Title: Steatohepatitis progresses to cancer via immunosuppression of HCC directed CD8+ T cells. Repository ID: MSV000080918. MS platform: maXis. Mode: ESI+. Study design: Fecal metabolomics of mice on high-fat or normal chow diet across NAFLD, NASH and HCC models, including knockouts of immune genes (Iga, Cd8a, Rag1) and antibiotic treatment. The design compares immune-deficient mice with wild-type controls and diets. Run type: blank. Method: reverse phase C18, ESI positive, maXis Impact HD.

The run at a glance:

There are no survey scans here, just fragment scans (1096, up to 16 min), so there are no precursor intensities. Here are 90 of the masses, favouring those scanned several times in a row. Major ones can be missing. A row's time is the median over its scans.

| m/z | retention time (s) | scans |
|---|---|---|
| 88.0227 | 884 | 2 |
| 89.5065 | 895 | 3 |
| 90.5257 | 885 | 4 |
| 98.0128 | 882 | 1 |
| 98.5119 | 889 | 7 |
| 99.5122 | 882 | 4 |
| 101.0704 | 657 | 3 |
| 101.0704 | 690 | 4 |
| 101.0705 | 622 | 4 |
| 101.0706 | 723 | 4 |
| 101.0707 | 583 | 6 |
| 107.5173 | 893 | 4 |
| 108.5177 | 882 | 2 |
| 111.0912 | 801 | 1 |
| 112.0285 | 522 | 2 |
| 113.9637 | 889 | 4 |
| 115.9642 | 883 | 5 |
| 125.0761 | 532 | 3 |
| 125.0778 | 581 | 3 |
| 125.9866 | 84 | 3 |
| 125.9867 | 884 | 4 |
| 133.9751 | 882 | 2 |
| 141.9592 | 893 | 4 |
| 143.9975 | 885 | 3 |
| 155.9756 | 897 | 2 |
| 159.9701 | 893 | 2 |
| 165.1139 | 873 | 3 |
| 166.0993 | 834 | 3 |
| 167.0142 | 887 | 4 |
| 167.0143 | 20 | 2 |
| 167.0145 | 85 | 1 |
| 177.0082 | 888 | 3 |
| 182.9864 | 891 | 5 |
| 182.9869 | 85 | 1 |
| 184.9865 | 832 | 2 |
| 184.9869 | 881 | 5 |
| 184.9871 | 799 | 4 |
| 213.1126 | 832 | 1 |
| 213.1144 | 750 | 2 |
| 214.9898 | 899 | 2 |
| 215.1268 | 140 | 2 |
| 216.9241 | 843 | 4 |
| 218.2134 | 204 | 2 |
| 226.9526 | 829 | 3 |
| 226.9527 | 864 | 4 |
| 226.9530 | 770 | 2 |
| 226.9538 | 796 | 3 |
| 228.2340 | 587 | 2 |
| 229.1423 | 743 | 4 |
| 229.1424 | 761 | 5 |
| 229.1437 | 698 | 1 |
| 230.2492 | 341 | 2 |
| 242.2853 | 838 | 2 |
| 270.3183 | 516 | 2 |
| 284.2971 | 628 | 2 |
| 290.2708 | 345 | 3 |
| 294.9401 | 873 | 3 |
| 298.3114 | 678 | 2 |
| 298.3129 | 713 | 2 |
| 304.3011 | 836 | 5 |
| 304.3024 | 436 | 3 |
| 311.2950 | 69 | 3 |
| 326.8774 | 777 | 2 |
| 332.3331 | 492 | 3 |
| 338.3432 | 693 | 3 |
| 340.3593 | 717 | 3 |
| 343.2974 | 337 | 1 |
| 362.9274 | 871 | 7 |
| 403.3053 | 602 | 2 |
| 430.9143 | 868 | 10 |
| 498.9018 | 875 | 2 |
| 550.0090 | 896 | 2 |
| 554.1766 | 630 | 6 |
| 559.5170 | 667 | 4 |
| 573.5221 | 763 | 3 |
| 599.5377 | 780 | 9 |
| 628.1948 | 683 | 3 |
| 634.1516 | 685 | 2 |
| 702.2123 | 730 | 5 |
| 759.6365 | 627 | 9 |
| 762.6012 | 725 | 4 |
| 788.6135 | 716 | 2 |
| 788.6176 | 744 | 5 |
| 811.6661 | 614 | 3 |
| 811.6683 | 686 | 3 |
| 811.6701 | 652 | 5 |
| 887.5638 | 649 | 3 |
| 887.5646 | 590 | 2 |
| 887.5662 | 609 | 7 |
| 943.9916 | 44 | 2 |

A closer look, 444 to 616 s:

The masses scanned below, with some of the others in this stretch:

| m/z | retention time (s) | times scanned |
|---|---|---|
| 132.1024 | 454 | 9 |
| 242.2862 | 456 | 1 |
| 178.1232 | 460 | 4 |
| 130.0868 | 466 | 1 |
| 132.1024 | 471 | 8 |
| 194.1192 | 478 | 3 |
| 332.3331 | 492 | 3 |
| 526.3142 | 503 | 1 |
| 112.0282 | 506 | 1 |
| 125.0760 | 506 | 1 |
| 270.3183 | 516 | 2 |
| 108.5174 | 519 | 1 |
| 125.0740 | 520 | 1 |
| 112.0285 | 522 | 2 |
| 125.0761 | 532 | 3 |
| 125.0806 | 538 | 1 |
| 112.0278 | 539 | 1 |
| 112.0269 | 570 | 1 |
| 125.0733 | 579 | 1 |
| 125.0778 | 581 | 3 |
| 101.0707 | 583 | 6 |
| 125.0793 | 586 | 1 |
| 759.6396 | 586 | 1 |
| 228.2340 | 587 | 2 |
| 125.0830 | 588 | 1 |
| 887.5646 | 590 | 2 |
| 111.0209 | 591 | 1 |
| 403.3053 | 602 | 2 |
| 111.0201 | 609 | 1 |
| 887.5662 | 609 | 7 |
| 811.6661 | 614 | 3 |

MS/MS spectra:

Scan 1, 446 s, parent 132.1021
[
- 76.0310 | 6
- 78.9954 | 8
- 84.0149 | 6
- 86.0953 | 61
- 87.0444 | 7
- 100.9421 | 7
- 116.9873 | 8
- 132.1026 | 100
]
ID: Likely formula C6H13NO2 ([M+H]+, ion C6H14NO2+).
Fragment ions: m/z 132.1026 precursor; m/z 87.0444 C4H7O2+ (loss of C2H7N); m/z 86.0953 C5H12N+ (loss of CH2O2)

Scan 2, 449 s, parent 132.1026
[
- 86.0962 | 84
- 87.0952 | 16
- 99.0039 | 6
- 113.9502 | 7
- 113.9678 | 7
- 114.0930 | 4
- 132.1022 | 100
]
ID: Tentatively Leucine, CC(C)CC(N)C(=O)O or a related isomer (C6H13NO2, [M+H]+). Class: Carboxylic acids and derivatives.
Fragment ions: m/z 132.1022 precursor; m/z 114.0930 C6H12NO+ (loss of H2O); m/z 86.0962 C5H12N+ (loss of CH2O2)

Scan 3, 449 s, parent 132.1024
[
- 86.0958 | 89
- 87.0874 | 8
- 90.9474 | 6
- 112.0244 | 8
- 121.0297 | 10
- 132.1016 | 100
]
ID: Likely formula C6H13NO2 ([M+H]+, ion C6H14NO2+).
Possible structures for C6H13NO2 [M+H]+ (probability): Isoleucine, CCC(C)C(N)C(=O)O 0.26; Leucine, CC(C)CC(N)C(=O)O 0.05; not listed 0.69
Fragment ions: m/z 132.1016 precursor; m/z 86.0958 C5H12N+ (loss of CH2O2)

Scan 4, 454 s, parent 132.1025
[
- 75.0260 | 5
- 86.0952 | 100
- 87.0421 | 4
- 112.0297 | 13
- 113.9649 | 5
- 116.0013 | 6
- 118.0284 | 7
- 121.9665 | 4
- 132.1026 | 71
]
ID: Likely formula C6H13NO2 ([M+H]+, ion C6H14NO2+). Class: Carboxylic acids and derivatives.
Possible structures for C6H13NO2 [M+H]+ (probability): Isoleucine, CCC(C)C(N)C(=O)O 0.12; butylaminomethyl formate, CCCCNCOC=O 0.04; Leucine, CC(C)CC(N)C(=O)O 0.03; not listed 0.81
Fragment ions: m/z 132.1026 precursor; m/z 86.0952 C5H12N+ (loss of CH2O2)

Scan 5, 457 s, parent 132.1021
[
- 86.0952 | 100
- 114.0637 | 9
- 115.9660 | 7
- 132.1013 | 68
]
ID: Likely formula C6H13NO2 ([M+H]+, ion C6H14NO2+). Class: Carboxylic acids and derivatives.
Possible structures for C6H13NO2 [M+H]+ (probability): Isoleucine, CCC(C)C(N)C(=O)O 0.26; Leucine, CC(C)CC(N)C(=O)O 0.05; not listed 0.69
Fragment ions: m/z 132.1013 precursor; m/z 86.0952 C5H12N+ (loss of CH2O2)

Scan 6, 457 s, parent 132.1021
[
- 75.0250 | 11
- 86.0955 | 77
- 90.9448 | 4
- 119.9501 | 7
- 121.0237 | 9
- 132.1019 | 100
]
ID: Likely formula C6H13NO2 ([M+H]+, ion C6H14NO2+). Class: Carboxylic acids and derivatives.
Possible structures for C6H13NO2 [M+H]+ (probability): Isoleucine, CCC(C)C(N)C(=O)O 0.26; Leucine, CC(C)CC(N)C(=O)O 0.05; not listed 0.69
Fragment ions: m/z 132.1019 precursor; m/z 86.0955 C5H12N+ (loss of CH2O2)

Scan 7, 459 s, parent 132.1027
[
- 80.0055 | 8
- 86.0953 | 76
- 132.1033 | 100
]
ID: Tentatively Leucine, CC(C)CC(N)C(=O)O or a related isomer (C6H13NO2, [M+H]+). Class: Carboxylic acids and derivatives. This scan alone may not settle the call.
Fragment ions: m/z 132.1033 precursor; m/z 86.0953 C5H12N+ (loss of CH2O2)

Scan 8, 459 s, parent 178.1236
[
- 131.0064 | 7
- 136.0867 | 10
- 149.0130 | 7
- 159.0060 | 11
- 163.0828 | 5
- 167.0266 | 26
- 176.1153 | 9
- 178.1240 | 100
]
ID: Ion formula C11H16NO+; adduct and structure open. This scan alone may not settle the call.

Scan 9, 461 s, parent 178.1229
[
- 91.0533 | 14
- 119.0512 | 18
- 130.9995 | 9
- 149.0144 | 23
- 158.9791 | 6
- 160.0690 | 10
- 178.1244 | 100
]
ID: Ion formula C11H16NO+; adduct and structure open. This scan alone may not settle the call.

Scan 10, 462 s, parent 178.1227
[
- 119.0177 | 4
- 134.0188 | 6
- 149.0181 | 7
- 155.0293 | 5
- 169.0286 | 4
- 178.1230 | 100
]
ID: Tentative composition C11H16NO+. This scan alone may not settle the call.

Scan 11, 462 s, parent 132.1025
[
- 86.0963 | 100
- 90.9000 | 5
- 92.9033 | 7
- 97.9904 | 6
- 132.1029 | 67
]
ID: Likely formula C6H13NO2 ([M+H]+, ion C6H14NO2+). Class: Carboxylic acids and derivatives.
Possible structures for C6H13NO2 [M+H]+ (probability): Isoleucine, CCC(C)C(N)C(=O)O 0.26; Leucine, CC(C)CC(N)C(=O)O 0.05; not listed 0.69
Fragment ions: m/z 132.1029 precursor; m/z 86.0963 C5H12N+ (loss of CH2O2)

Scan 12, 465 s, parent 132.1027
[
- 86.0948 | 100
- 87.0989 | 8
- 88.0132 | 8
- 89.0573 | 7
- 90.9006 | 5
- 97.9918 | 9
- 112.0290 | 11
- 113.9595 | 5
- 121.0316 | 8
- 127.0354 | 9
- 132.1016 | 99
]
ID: Likely formula C6H13NO2 ([M+H]+, ion C6H14NO2+). This scan alone may not settle the call.
Possible structures for C6H13NO2 [M+H]+ (probability): Isoleucine, CCC(C)C(N)C(=O)O 0.14; Leucine, CC(C)CC(N)C(=O)O 0.05; not listed 0.81
Fragment ions: m/z 132.1016 precursor; m/z 86.0948 C5H12N+ (loss of CH2O2)

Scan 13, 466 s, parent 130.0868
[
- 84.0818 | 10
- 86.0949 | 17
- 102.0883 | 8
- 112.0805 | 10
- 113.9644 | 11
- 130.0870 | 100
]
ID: Likely formula C6H11NO2 ([M+H]+, ion C6H12NO2+).

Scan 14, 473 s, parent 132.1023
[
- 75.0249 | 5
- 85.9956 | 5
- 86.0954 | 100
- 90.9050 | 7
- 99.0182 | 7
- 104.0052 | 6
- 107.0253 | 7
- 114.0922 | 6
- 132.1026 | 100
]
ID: Likely formula C6H13NO2 ([M+H]+, ion C6H14NO2+). This scan alone may not settle the call.
Possible structures for C6H13NO2 [M+H]+ (probability): Leucine, CC(C)CC(N)C(=O)O 0.21; Isoleucine, CCC(C)C(N)C(=O)O 0.04; not listed 0.75
Fragment ions: m/z 132.1026 precursor; m/z 114.0922 C6H12NO+ (loss of H2O); m/z 86.0954 C5H12N+ (loss of CH2O2)

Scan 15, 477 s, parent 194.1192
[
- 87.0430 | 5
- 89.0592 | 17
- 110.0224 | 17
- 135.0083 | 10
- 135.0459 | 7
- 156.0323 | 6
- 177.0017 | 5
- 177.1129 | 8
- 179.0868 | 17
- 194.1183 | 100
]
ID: Likely formula C11H15NO2 ([M+H]+, ion C11H16NO2+). This scan alone may not settle the call.
Possible structures for C11H15NO2 [M+H]+ (probability): 1,3-Benzodioxolylbutanamine, CCC(N)Cc1ccc2c(c1)OCO2 0.07; N-(1,3-benzodioxol-5-ylmethyl)propan-2-amine, CC(C)NCc1ccc2c(c1)OCO2 0.03; not listed 0.90
Fragment ions: m/z 194.1183 precursor; m/z 110.0224 C5H4NO2+ (loss of C6H12); m/z 87.0430 C4H7O2+ (loss of C7H9N)

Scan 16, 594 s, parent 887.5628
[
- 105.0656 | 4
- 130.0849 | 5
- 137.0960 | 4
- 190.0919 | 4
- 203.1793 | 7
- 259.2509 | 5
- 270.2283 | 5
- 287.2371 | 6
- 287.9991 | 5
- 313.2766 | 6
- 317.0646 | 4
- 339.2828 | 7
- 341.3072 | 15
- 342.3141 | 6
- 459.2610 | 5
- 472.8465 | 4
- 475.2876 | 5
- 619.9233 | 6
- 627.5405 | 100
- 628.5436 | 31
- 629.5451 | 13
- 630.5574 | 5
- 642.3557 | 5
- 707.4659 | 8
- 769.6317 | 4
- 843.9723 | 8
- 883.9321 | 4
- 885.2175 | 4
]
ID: Probably PI 38:4, C47H83O13P, as [M+H]+.
Fragment ions: m/z 341.3072 C21H41O3+; m/z 313.2766 C19H37O3+; m/z 287.2371 C20H31O+; m/z 203.1793 C15H23+

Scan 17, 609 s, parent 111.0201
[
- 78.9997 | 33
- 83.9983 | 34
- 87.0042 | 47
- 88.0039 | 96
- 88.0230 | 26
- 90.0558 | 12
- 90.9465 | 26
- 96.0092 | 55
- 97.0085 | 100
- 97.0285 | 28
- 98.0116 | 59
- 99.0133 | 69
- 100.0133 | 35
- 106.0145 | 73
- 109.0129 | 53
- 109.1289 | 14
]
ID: Fragments with one fitting formula: 96.0092 C4H2NO2+.

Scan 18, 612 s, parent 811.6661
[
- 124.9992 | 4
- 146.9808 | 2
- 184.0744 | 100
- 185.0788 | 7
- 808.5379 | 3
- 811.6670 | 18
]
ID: A weak lead: SM 42:3;O2, C47H91N2O6P, [M+H]+.

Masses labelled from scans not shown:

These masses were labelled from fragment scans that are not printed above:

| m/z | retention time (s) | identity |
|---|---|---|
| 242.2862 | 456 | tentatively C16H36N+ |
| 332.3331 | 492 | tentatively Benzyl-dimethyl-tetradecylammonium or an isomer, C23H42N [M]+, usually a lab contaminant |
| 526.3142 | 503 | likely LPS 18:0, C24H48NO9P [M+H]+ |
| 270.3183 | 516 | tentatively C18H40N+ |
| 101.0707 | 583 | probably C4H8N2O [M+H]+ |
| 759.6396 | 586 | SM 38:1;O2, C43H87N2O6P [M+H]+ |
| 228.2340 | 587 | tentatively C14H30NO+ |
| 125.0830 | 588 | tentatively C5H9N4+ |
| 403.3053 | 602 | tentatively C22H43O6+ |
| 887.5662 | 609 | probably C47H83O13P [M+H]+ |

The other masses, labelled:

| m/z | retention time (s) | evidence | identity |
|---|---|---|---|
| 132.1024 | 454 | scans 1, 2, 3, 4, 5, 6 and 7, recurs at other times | tentatively Leucine or an isomer, C6H13NO2 [M+H]+ (perhaps background, or a peak's tail) |
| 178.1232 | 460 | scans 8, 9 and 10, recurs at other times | probably C11H16NO+ (perhaps background, or a peak's tail) |
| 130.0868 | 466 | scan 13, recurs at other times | probably C6H11NO2 [M+H]+ (perhaps background, or a peak's tail) |
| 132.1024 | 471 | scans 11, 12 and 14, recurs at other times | probably C6H13NO2 [M+H]+ (perhaps background, or a peak's tail) |
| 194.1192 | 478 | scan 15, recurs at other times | probably C11H15NO2 [M+H]+ (perhaps background, or a peak's tail) |
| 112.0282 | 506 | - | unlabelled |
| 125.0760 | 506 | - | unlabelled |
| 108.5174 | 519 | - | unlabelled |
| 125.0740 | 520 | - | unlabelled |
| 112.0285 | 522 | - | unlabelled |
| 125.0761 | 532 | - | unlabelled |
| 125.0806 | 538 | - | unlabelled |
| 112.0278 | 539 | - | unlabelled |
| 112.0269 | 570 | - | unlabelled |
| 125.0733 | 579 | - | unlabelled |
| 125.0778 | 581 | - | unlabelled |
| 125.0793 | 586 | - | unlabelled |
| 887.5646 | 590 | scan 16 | likely PI 38:4, C47H83O13P [M+H]+ |
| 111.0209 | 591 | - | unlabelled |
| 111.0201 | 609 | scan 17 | unlabelled |
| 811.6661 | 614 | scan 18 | tentatively SM 42:3;O2, C47H91N2O6P [M+H]+ |